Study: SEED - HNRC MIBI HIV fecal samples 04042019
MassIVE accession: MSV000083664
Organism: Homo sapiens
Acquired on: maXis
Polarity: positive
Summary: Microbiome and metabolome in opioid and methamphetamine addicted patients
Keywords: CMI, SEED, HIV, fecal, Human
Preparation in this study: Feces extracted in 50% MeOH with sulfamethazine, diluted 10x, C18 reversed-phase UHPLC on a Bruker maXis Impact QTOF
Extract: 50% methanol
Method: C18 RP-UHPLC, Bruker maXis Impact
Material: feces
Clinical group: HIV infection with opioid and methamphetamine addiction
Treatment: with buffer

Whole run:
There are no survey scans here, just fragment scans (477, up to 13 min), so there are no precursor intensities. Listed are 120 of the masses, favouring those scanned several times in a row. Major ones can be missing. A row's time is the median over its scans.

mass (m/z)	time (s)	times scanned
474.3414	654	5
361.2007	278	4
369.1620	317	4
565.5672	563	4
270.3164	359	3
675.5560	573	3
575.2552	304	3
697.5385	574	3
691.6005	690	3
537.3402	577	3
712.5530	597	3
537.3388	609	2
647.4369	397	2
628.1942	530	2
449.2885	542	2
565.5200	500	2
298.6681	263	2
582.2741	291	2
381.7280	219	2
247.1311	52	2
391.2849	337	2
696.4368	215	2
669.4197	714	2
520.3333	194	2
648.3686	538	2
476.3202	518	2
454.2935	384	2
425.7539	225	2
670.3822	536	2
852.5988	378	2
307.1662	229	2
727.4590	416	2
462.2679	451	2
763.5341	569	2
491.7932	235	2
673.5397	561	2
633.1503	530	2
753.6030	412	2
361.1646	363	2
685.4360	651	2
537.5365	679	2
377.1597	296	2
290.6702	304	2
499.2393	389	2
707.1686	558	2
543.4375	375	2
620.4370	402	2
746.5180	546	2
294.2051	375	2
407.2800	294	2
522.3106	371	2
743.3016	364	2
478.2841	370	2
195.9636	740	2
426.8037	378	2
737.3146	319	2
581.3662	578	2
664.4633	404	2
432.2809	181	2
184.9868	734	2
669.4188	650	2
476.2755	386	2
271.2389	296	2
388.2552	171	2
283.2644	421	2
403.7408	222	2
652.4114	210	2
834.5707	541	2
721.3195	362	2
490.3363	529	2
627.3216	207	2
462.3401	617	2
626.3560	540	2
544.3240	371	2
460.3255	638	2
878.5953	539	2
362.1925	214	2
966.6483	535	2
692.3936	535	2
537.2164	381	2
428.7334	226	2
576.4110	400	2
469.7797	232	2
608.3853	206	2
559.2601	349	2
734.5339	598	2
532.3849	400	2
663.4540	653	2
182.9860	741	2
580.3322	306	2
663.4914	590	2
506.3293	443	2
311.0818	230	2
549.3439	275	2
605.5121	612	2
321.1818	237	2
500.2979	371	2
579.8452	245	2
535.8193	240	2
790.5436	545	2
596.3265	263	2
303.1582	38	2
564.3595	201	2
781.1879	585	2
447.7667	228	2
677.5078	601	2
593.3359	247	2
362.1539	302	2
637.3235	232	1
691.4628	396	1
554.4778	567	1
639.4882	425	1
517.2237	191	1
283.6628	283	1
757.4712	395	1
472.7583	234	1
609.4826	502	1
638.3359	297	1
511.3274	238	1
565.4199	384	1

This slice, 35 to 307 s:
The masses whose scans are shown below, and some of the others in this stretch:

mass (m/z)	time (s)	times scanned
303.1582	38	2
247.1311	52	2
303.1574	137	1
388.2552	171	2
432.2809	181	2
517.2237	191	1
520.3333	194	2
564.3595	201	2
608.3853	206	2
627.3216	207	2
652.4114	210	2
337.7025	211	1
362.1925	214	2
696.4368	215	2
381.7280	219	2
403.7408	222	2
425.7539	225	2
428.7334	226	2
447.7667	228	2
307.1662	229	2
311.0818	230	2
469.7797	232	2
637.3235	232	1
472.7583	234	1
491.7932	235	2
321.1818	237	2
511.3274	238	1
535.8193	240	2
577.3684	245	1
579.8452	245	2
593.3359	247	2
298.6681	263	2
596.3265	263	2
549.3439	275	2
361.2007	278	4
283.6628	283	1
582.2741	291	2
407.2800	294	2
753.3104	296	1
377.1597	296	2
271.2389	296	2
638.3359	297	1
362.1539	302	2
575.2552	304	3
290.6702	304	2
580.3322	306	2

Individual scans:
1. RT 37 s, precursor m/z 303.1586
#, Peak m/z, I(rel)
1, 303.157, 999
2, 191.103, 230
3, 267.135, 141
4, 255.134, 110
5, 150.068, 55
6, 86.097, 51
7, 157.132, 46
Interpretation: Best ion formula, uncertain: C14H19N6O2+. A better scan would help confirm this.

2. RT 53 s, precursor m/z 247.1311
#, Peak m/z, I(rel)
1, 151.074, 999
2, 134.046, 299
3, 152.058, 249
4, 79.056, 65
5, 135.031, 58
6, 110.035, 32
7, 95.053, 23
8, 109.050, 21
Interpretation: Tentatively Nc1nc(N)c2ncn(C3C=CC(CO)C3)c2n1 (C11H14N6O, [M+H]+). Confidence 0.61.
Structure candidates for C11H14N6O [M+H]+, most likely first: Nc1nc(N)c2ncn(C3C=CC(CO)C3)c2n1 (0.61) | C=C1C(CO)C1Cn1cnc2c(N)nc(N)nc21 (0.05) | cyclopent-2-en-1-yl-(2,6-diaminopurin-9-yl)methanol, Nc1nc(N)c2ncn(C(O)C3C=CCC3)c2n1 (0.03) | other (0.31)
Peaks: 79.056 C6H7+ (C5H8N6O lost) | 134.046 C5H4N5+ (C6H11NO lost) | 135.031 C5H3N4O+ (C6H12N2 lost) | 152.058 C5H6N5O+ (C6H9N lost)

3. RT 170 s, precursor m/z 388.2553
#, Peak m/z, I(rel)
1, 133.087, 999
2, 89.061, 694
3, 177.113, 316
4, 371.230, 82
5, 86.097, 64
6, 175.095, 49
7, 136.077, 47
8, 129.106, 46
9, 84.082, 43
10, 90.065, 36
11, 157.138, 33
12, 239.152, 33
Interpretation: Likely Octaethylene glycol, OCCOCCOCCOCCOCCOCCOCCOCCO (C16H34O9, [M+NH4]+). Confidence 0.89. Class: Organooxygen compounds.
Structure candidates for C16H34O9 [M+NH4]+, most likely first: Octaethylene glycol, OCCOCCOCCOCCOCCOCCOCCOCCO (0.89) | other (0.11)
Peaks: 89.061 C4H9O2+ | 133.087 C6H13O3+ | 177.113 C8H17O4+ | 371.230 C16H35O9+ (NH3 lost)

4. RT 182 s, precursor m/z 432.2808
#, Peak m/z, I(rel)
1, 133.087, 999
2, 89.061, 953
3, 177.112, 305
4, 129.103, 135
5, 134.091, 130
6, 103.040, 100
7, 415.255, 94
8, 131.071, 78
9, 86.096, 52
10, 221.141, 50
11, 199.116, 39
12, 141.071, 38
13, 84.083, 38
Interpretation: Likely Nonaethylene glycol, OCCOCCOCCOCCOCCOCCOCCOCCOCCO (C18H38O10, [M+NH4]+). Confidence 0.86.
Structure candidates for C18H38O10 [M+NH4]+, most likely first: Nonaethylene glycol, OCCOCCOCCOCCOCCOCCOCCOCCOCCO (0.86) | other (0.14)
Peaks: 89.061 C4H9O2+ | 103.040 C4H7O3+ | 131.071 C6H11O3+ | 133.087 C6H13O3+ | 221.141 C10H21O5+ | 415.255 C18H39O10+ (NH3 lost)

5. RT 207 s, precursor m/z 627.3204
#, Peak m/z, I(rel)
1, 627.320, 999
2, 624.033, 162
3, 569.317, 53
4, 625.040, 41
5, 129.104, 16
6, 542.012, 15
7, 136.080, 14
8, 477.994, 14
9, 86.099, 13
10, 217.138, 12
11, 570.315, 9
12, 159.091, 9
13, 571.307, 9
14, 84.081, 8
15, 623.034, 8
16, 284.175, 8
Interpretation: By mass alone: 129.104 C6H13N2O+, 84.081 C5H10N+.

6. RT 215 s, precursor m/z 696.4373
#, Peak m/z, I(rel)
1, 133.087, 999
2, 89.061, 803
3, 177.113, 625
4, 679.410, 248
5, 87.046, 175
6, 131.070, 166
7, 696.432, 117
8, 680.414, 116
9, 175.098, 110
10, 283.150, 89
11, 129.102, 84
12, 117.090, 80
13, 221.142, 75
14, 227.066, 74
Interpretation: Likely HO-PEG15-OH, OCCOCCOCCOCCOCCOCCOCCOCCOCCOCCOCCOCCOCCOCCOCCO (C30H62O16, [M+NH4]+). Confidence 0.86. Class: Organooxygen compounds.
Structure candidates for C30H62O16 [M+NH4]+, most likely first: HO-PEG15-OH, OCCOCCOCCOCCOCCOCCOCCOCCOCCOCCOCCOCCOCCOCCOCCO (0.86) | other (0.14)
Peaks: 87.046 C4H7O2+ | 89.061 C4H9O2+ | 131.070 C6H11O3+ | 133.087 C6H13O3+ | 175.098 C8H15O4+ | 177.113 C8H17O4+ | 283.150 C22H19+

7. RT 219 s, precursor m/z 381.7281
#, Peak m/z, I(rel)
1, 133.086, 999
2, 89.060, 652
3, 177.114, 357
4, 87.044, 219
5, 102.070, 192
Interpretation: By mass alone: 89.060 C4H9O2+, 87.044 C4H7O2+.

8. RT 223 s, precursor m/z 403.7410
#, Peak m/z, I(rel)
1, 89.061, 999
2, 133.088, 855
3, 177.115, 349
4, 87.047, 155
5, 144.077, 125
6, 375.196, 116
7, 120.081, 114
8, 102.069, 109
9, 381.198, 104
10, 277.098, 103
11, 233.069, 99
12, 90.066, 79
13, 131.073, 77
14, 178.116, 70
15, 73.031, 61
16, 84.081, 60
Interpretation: By mass alone: 133.088 C6H13O3+, 89.061 C4H9O2+, 84.081 C5H10N+.

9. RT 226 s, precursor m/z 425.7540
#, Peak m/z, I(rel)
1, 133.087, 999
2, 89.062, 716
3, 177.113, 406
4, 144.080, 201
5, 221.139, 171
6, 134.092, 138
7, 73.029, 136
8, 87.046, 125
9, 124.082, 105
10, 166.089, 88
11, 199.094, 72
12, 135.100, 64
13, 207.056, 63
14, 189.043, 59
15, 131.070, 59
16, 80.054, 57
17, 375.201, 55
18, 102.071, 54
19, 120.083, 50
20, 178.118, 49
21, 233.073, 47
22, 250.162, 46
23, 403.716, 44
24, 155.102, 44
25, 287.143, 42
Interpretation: By mass alone: 166.089 C9H12NO2+, 89.062 C4H9O2+, 87.046 C4H7O2+, 73.029 C3H5O2+.

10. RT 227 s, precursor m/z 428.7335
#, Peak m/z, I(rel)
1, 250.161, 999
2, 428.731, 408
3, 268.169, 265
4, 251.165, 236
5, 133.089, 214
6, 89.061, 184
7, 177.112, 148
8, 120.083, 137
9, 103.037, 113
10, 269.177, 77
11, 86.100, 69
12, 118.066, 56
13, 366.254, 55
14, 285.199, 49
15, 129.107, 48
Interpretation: By mass alone: 118.066 C8H8N+, 89.061 C4H9O2+.

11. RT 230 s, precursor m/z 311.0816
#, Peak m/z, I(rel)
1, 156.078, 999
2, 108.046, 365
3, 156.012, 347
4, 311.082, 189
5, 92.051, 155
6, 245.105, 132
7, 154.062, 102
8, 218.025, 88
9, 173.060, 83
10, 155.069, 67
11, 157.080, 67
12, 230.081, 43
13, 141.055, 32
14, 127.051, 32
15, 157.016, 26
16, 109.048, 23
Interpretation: Likely Sulfadimethoxine, COc1cc(NS(=O)(=O)c2ccc(N)cc2)nc(OC)n1 (C12H14N4O4S, [M+H]+). Confidence 0.79.
Structure candidates for C12H14N4O4S [M+H]+, most likely first: Sulfadimethoxine, COc1cc(NS(=O)(=O)c2ccc(N)cc2)nc(OC)n1 (0.79) | sulphamoprine, COc1cc(OC)nc(NS(=O)(=O)c2ccc(N)cc2)n1 (0.09) | Sulfadoxine, COc1ncnc(NS(=O)(=O)c2ccc(N)cc2)c1OC (0.05) | other (0.07)
Peaks: 108.046 C6H6NO+ | 154.062 C6H8N3O2+ (C6H7NO2S lost) | 156.012 C6H6NO2S+ (C6H9N3O2 lost) | 156.078 C6H10N3O2+ (C6H5NO2S lost) | 218.025 C6H8N3O4S+ (C6H7N lost) | 245.105 C12H13N4O2+ (H2O2S lost) | 311.082 precursor

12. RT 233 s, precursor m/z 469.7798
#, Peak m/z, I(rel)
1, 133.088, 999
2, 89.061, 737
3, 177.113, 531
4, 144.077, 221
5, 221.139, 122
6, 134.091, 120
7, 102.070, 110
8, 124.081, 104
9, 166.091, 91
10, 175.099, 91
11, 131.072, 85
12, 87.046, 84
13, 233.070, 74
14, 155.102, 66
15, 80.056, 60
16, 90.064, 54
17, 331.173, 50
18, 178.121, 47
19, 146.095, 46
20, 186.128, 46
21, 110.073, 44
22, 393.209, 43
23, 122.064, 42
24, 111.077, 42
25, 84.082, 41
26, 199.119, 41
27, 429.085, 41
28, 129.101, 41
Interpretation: By mass alone: 133.088 C6H13O3+, 131.072 C6H11O3+, 89.061 C4H9O2+, 87.046 C4H7O2+.

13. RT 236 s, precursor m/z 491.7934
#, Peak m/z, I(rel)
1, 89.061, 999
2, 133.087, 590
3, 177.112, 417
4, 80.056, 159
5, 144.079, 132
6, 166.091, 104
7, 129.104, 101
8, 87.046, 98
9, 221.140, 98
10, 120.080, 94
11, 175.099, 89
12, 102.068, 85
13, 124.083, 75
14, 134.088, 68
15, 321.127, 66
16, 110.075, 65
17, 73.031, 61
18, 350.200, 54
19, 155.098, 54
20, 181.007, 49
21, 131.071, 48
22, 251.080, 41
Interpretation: By mass alone: 129.104 C6H13N2O+, 89.061 C4H9O2+, 87.046 C4H7O2+.

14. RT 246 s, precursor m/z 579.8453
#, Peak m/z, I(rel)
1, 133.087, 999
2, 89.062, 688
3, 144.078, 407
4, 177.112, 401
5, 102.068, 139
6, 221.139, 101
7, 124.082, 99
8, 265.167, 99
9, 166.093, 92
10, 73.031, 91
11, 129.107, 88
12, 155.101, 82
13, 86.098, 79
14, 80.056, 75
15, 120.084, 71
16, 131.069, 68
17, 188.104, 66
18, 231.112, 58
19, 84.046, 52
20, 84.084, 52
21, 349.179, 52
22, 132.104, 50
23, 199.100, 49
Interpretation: By mass alone: 89.062 C4H9O2+, 84.046 C4H6NO+.

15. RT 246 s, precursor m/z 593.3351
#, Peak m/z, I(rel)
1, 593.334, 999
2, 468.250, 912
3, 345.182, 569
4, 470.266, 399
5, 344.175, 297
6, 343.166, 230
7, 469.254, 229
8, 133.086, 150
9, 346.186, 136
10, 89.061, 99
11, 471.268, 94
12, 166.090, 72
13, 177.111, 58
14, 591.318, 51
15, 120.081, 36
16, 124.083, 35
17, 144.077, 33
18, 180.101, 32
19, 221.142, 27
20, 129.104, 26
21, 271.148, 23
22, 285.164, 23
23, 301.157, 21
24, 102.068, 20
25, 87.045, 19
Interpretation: Tentatively Urobilinogen, CCC1=C(C)C(Cc2[nH]c(Cc3[nH]c(CC4NC(=O)C(C)=C4CC)c(C)c3CCC(=O)O)c(CCC(=O)O)c2C)NC1=O (C33H44N4O6, [M+H]+). Confidence 0.58. Class: Tetrapyrroles and derivatives.
Structure candidates for C33H44N4O6 [M+H]+, most likely first: Urobilinogen, CCC1=C(C)C(Cc2[nH]c(Cc3[nH]c(CC4NC(=O)C(C)=C4CC)c(C)c3CCC(=O)O)c(CCC(=O)O)c2C)NC1=O (0.58) | CCC=C(C)C(Cc1[nH]c(C=C2N=C(CC3NC(=O)C(C)=C3CC)C(C)=C2CCC(=O)O)c(CCC(=O)O)c1C)NC=O (0.04) | CCC1=C(C)C(Cc2[nH]c(Cc3[nH]c(CC4NC(=O)C(CC)=C4C)c(C)c3CCC(=O)O)c(CCC(=O)O)c2C)NC1=O (0.04) | other (0.34)
Peaks: 344.175 C19H24N2O4+• | 468.250 C26H34N3O5+ (C7H11NO lost) | 470.266 C26H36N3O5+ (C7H9NO lost) | 593.334 precursor

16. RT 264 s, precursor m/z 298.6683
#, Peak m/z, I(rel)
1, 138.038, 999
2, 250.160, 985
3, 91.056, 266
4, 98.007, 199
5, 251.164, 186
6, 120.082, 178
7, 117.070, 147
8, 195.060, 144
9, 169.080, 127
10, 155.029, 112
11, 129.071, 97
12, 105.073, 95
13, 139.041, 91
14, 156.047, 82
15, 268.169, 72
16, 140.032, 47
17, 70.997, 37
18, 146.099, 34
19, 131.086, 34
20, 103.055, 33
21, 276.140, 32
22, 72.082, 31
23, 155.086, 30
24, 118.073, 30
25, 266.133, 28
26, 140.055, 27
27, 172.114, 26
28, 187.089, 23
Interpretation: Unassigned.

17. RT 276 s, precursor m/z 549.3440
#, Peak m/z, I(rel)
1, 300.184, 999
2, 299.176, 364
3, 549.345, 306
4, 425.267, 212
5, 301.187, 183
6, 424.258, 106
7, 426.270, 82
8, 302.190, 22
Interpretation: Likely formula C32H44N4O4 ([M+H]+, ion C32H45N4O4+). A better scan would help confirm this. Confidence 0.88.
Peaks: 299.176 C18H23N2O2+ | 300.184 C18H24N2O2+• | 549.345 precursor

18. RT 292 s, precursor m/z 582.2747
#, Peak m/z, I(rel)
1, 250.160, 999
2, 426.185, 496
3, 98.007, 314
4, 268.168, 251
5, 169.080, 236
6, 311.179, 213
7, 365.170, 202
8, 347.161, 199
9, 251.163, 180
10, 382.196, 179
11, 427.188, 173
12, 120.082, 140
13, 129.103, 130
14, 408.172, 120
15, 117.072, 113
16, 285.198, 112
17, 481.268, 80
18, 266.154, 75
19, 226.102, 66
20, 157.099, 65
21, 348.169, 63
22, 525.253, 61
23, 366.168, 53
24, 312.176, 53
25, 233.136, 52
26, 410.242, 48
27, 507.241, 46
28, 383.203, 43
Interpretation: Tentatively CNC(=O)NC(C(=O)NC(Cc1ccccc1)CC(O)C(Cc1ccccc1)NC(=O)OCc1cncs1)C(C)C (C30H39N5O5S, [M+H]+). Confidence 0.65.
Structure candidates for C30H39N5O5S [M+H]+, most likely first: CNC(=O)NC(C(=O)NC(Cc1ccccc1)CC(O)C(Cc1ccccc1)NC(=O)OCc1cncs1)C(C)C (0.65) | other (0.35)
Peaks: 98.007 C4H4NS+ | 117.072 C9H9+ | 120.082 C8H10N+ | 129.103 C6H13N2O+ | 157.099 C7H13N2O2+ | 169.080 C8H13N2S+ | 226.102 C10H16N3OS+ | 268.168 C13H22N3O3+ | 285.198 C18H25N2O+ | 348.169 C16H22N5O4+ | 365.170 C22H25N2OS+ | 366.168 C21H24N3OS+ | 481.268 C27H37N4O2S+ (C3H3NO3 lost) | 525.253 C28H37N4O4S+ (C2H3NO lost)

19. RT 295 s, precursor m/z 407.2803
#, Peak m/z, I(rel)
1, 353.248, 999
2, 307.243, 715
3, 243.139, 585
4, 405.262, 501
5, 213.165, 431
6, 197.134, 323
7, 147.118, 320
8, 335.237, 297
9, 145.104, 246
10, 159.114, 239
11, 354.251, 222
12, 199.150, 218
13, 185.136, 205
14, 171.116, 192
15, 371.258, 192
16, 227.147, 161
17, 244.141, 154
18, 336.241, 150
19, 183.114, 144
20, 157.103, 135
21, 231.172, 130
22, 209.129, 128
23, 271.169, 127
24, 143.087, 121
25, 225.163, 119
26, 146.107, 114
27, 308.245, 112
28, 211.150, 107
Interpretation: Tentatively 3-alpha-7-beta-12-keto, CC(CCC(=O)O)C1CCC2C3C(O)CC4CC(O)CCC4(C)C3CC(=O)C12C (C24H38O5, [M+H]+). A better scan would help confirm this. Confidence 0.62.
Structure candidates for C24H38O5 [M+H]+, most likely first: 3-alpha-7-beta-12-keto, CC(CCC(=O)O)C1CCC2C3C(O)CC4CC(O)CCC4(C)C3CC(=O)C12C (0.62) | CC(CCC(=O)O)C1CC(=O)C2C3CCC4CC(O)CCC4(C)C3CC(O)C12C (0.05) | other (0.33)
Peaks: 143.087 C11H11+ | 147.118 C11H15+ | 157.103 C12H13+ | 197.134 C15H17+ | 199.150 C15H19+ | 211.150 C16H19+ | 213.165 C16H21+ (C8H18O5 lost) | 307.243 C23H31+ | 335.237 C24H31O+ | 353.248 C24H33O2+ (3 H2O lost)

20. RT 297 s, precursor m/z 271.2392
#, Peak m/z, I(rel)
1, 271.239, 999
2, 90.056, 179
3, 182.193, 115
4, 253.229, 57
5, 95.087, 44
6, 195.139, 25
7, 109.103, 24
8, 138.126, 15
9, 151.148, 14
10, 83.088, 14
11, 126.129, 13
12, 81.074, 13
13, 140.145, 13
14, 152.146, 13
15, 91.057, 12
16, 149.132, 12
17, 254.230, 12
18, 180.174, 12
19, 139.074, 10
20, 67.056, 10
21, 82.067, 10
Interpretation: Best ion formula, uncertain: C15H31N2O2+. Confidence 0.73.
Peaks: 67.056 C5H7+ | 82.067 C5H8N+ (C10H23NO2 lost) | 90.056 C3H8NO2+ (C12H23N lost) | 95.087 C7H11+ (C8H20N2O2 lost) | 109.103 C8H13+ (C7H18N2O2 lost) | 126.129 C8H16N+ (C7H15NO2 lost) | 140.145 C9H18N+ (C6H13NO2 lost) | 182.193 C12H24N+ (C3H7NO2 lost) | 253.229 C15H29N2O+ (H2O lost) | 271.239 precursor

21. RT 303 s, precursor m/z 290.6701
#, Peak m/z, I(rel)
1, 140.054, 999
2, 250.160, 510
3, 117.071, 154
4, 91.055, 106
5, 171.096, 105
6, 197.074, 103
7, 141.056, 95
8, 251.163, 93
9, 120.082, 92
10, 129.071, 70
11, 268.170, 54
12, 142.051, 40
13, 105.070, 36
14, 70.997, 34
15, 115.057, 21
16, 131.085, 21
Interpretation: No confident match or formula.

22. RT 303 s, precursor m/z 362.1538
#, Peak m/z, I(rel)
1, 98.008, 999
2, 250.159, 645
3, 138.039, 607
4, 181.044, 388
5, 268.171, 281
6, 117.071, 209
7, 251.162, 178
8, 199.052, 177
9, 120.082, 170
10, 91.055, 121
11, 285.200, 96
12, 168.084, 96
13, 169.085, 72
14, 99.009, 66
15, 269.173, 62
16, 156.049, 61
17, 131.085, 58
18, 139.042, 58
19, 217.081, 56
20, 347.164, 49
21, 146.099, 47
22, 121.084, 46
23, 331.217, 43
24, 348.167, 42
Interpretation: By mass alone: 120.082 C8H10N+, 117.071 C9H9+, 91.055 C7H7+. Candidate ion formulas, none certain: C18H24N3O3S+ 0.48.

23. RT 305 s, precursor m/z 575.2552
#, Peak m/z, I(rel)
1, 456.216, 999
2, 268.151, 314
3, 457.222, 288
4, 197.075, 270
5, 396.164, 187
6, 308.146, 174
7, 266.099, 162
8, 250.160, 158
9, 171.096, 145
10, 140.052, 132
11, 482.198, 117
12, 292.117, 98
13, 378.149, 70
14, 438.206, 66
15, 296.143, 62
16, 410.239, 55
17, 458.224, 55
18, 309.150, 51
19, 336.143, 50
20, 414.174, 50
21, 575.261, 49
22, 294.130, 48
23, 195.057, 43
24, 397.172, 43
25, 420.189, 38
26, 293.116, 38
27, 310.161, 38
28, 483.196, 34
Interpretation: Tentatively CC(C)c1c(C(=O)Nc2ccccc2)c(-c2ccccc2)c(-c2ccc(F)cc2)n1CCC(O)CC(O)CC(=O)OO or a related isomer (C33H35FN2O6, [M+H]+). Confidence 0.52.
Peaks: 140.052 C7H7FNO+ | 197.075 C9H10FN2O2+ | 268.151 C18H19FN+ | 292.117 C19H15FNO+ | 397.172 C26H22FN2O+ (C7H14O5 lost) | 456.216 C30H29FO3+• | 575.261 precursor

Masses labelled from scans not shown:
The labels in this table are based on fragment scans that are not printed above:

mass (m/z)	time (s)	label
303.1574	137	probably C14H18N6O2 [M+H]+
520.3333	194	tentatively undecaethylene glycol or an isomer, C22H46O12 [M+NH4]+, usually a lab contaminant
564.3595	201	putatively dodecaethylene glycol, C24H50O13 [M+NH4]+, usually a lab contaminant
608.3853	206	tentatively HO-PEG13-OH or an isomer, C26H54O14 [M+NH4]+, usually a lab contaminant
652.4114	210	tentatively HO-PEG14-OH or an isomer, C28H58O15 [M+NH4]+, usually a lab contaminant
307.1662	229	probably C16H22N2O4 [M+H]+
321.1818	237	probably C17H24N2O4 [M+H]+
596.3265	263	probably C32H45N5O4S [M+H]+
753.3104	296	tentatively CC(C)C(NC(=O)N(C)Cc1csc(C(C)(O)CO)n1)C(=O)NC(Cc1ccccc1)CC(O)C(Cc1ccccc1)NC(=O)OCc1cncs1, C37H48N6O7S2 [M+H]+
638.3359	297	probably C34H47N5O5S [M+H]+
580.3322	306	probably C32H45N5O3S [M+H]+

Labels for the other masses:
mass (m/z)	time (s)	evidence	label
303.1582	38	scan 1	tentatively C14H19N6O2+
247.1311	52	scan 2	tentatively Nc1nc(N)c2ncn(C3C=CC(CO)C3)c2n1, C11H14N6O [M+H]+
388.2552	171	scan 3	likely Octaethylene glycol, C16H34O9 [M+NH4]+, usually a lab contaminant
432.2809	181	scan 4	likely Nonaethylene glycol, C18H38O10 [M+NH4]+, usually a lab contaminant
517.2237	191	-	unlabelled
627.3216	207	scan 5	unlabelled
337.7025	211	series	probably a PEG-type polymer or detergent, in a series with steps of C2H4O
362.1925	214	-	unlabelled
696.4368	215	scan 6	likely HO-PEG15-OH, C30H62O16 [M+NH4]+, usually a lab contaminant
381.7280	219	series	probably a PEG-type polymer or detergent, in a series with steps of C2H4O
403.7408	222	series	probably a PEG-type polymer or detergent, in a series with steps of C2H4O
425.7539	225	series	probably a PEG-type polymer or detergent, in a series with steps of C2H4O
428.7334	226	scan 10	unlabelled
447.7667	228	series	probably a PEG-type polymer or detergent, in a series with steps of C2H4O
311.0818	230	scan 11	likely Sulfadimethoxine, C12H14N4O4S [M+H]+, often an added standard
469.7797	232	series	probably a PEG-type polymer or detergent, in a series with steps of C2H4O
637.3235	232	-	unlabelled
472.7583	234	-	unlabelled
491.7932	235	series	probably a PEG-type polymer or detergent, in a series with steps of C2H4O
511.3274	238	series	probably a PEG-type polymer or detergent, in a series with steps of C2H4O
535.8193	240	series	probably a PEG-type polymer or detergent, in a series with steps of C2H4O
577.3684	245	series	probably a PEG-type polymer or detergent, in a series with steps of C2H4O
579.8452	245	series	probably a PEG-type polymer or detergent, in a series with steps of C2H4O
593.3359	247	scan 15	tentatively Urobilinogen, C33H44N4O6 [M+H]+
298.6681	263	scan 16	unlabelled
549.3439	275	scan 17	probably C32H44N4O4 [M+H]+
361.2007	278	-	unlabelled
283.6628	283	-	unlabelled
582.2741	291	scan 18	tentatively CNC(=O)NC(C(=O)NC(Cc1ccccc1)CC(O)C(Cc1ccccc1)NC(=O)OCc1cncs1)C(C)C, C30H39N5O5S [M+H]+
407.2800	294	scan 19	tentatively 3-alpha-7-beta-12-keto, C24H38O5 [M+H]+
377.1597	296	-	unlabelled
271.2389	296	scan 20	tentatively C15H31N2O2+
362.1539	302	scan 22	unlabelled
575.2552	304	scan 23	tentatively CC(C)c1c(C(=O)Nc2ccccc2)c(-c2ccccc2)c(-c2ccc(F)cc2)n1CCC(O)CC(O)CC(=O)OO or an isomer, C33H35FN2O6 [M+H]+
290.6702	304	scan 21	unlabelled